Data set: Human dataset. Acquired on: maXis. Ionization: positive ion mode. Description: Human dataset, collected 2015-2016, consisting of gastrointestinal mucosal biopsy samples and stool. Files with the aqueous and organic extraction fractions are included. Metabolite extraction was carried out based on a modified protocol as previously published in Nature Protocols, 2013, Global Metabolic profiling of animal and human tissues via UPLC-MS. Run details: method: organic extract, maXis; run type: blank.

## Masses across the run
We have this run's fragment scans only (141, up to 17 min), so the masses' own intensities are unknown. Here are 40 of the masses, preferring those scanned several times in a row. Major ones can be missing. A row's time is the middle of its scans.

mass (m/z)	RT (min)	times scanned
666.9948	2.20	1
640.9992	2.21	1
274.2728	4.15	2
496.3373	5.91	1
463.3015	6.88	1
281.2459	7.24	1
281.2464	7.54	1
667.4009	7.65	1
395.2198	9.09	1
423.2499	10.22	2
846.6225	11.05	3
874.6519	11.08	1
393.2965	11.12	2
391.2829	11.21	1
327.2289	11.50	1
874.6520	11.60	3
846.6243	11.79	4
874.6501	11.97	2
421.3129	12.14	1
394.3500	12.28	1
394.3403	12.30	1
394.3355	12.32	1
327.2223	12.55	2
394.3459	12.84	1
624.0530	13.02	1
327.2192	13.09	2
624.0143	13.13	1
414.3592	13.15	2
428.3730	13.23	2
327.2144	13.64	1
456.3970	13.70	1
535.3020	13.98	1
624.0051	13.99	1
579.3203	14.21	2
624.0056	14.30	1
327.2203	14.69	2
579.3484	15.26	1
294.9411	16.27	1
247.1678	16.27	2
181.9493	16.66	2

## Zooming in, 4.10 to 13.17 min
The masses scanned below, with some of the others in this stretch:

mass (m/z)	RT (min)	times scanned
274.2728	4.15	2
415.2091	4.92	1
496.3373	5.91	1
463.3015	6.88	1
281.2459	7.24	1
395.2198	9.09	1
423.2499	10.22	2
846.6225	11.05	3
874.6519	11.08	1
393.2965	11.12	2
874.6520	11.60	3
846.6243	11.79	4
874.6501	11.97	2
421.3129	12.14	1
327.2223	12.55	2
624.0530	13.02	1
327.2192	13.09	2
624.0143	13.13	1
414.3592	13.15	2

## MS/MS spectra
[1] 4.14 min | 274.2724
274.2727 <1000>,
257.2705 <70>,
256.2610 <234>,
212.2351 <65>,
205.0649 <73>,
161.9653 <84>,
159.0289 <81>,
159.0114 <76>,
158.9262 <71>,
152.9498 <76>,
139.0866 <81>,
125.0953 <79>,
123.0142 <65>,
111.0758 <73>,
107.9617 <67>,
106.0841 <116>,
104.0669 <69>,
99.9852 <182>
Best ion formula, uncertain: C16H36NO2+.

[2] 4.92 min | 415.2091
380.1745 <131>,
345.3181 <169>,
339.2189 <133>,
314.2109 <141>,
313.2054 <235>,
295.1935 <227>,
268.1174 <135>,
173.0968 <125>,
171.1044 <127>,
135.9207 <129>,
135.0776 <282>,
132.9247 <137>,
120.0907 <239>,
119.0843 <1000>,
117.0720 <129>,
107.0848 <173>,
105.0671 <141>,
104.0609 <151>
C22H32NaO6+; most likely C22H32O6 as [M+Na]+. No structure assigned. Much of the strong signal is not assigned to this ion.

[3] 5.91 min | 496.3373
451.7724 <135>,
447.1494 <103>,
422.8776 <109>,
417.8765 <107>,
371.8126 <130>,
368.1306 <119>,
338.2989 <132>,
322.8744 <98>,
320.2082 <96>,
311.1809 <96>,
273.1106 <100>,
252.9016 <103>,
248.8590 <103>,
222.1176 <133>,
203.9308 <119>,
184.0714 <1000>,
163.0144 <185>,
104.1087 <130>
Best ion formula, uncertain: C24H51NO7P+. Estimated probability 0.77.
Assigned peaks: 163.0144: C5H8O4P+; 184.0714: C5H15NO4P+; 273.1106: C9H22O7P+

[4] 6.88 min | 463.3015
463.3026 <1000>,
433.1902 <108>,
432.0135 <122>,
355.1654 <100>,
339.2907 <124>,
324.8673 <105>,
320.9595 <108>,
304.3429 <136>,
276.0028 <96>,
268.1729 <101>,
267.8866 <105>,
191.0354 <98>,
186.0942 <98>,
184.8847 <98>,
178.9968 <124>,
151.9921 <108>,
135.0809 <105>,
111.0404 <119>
Best ion formula, uncertain: C25H44NaO6+. This ion alone may not settle the call.

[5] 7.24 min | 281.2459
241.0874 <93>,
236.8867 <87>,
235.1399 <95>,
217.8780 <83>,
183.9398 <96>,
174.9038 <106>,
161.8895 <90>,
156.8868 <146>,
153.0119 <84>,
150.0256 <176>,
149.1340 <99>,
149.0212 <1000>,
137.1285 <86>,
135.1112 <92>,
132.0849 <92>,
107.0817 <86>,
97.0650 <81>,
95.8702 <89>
Best ion formula, uncertain: C18H33O2+. A better scan would help confirm this. Much of the strong signal is not assigned to this ion.

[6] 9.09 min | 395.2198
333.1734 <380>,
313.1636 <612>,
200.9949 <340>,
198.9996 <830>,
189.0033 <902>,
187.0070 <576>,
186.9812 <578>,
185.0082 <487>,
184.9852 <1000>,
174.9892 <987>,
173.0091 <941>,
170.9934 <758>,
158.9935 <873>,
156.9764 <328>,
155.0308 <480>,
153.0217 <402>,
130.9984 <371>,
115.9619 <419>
Reads as metal adduct ion. Estimated probability 0.71.

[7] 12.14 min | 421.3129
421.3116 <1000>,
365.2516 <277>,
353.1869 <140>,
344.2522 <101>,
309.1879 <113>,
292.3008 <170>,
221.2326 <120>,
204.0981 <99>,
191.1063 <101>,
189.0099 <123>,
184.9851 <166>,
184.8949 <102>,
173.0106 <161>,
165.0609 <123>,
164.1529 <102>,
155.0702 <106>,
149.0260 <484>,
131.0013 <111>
Losses from the precursor: C4H8 to 365.2516.

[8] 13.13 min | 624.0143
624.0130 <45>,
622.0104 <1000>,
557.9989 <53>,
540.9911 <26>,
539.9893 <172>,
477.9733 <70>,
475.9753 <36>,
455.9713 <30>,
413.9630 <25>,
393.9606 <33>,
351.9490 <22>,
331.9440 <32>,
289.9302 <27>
Reads as inorganic or metal-containing ion. Estimated probability 0.80.

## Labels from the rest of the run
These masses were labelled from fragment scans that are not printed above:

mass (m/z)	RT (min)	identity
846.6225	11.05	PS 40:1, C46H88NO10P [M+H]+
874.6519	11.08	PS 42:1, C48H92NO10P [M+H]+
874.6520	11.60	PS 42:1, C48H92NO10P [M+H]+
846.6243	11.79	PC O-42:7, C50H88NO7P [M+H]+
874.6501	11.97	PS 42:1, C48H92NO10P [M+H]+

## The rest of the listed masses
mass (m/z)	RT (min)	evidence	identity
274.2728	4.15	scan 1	tentatively C16H36NO2+
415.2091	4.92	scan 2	probably C22H32O6 [M+Na]+ (the spectrum may be mixed)
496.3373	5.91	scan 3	tentatively C24H51NO7P+
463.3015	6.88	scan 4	tentatively C25H44NaO6+
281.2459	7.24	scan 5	tentatively C18H33O2+ (the spectrum may be mixed)
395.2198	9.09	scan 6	probably a metal adduct ion
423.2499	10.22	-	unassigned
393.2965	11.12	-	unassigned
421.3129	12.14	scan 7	unassigned
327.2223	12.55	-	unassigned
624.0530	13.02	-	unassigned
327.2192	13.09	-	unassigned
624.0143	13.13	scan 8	probably an inorganic or metal-containing ion
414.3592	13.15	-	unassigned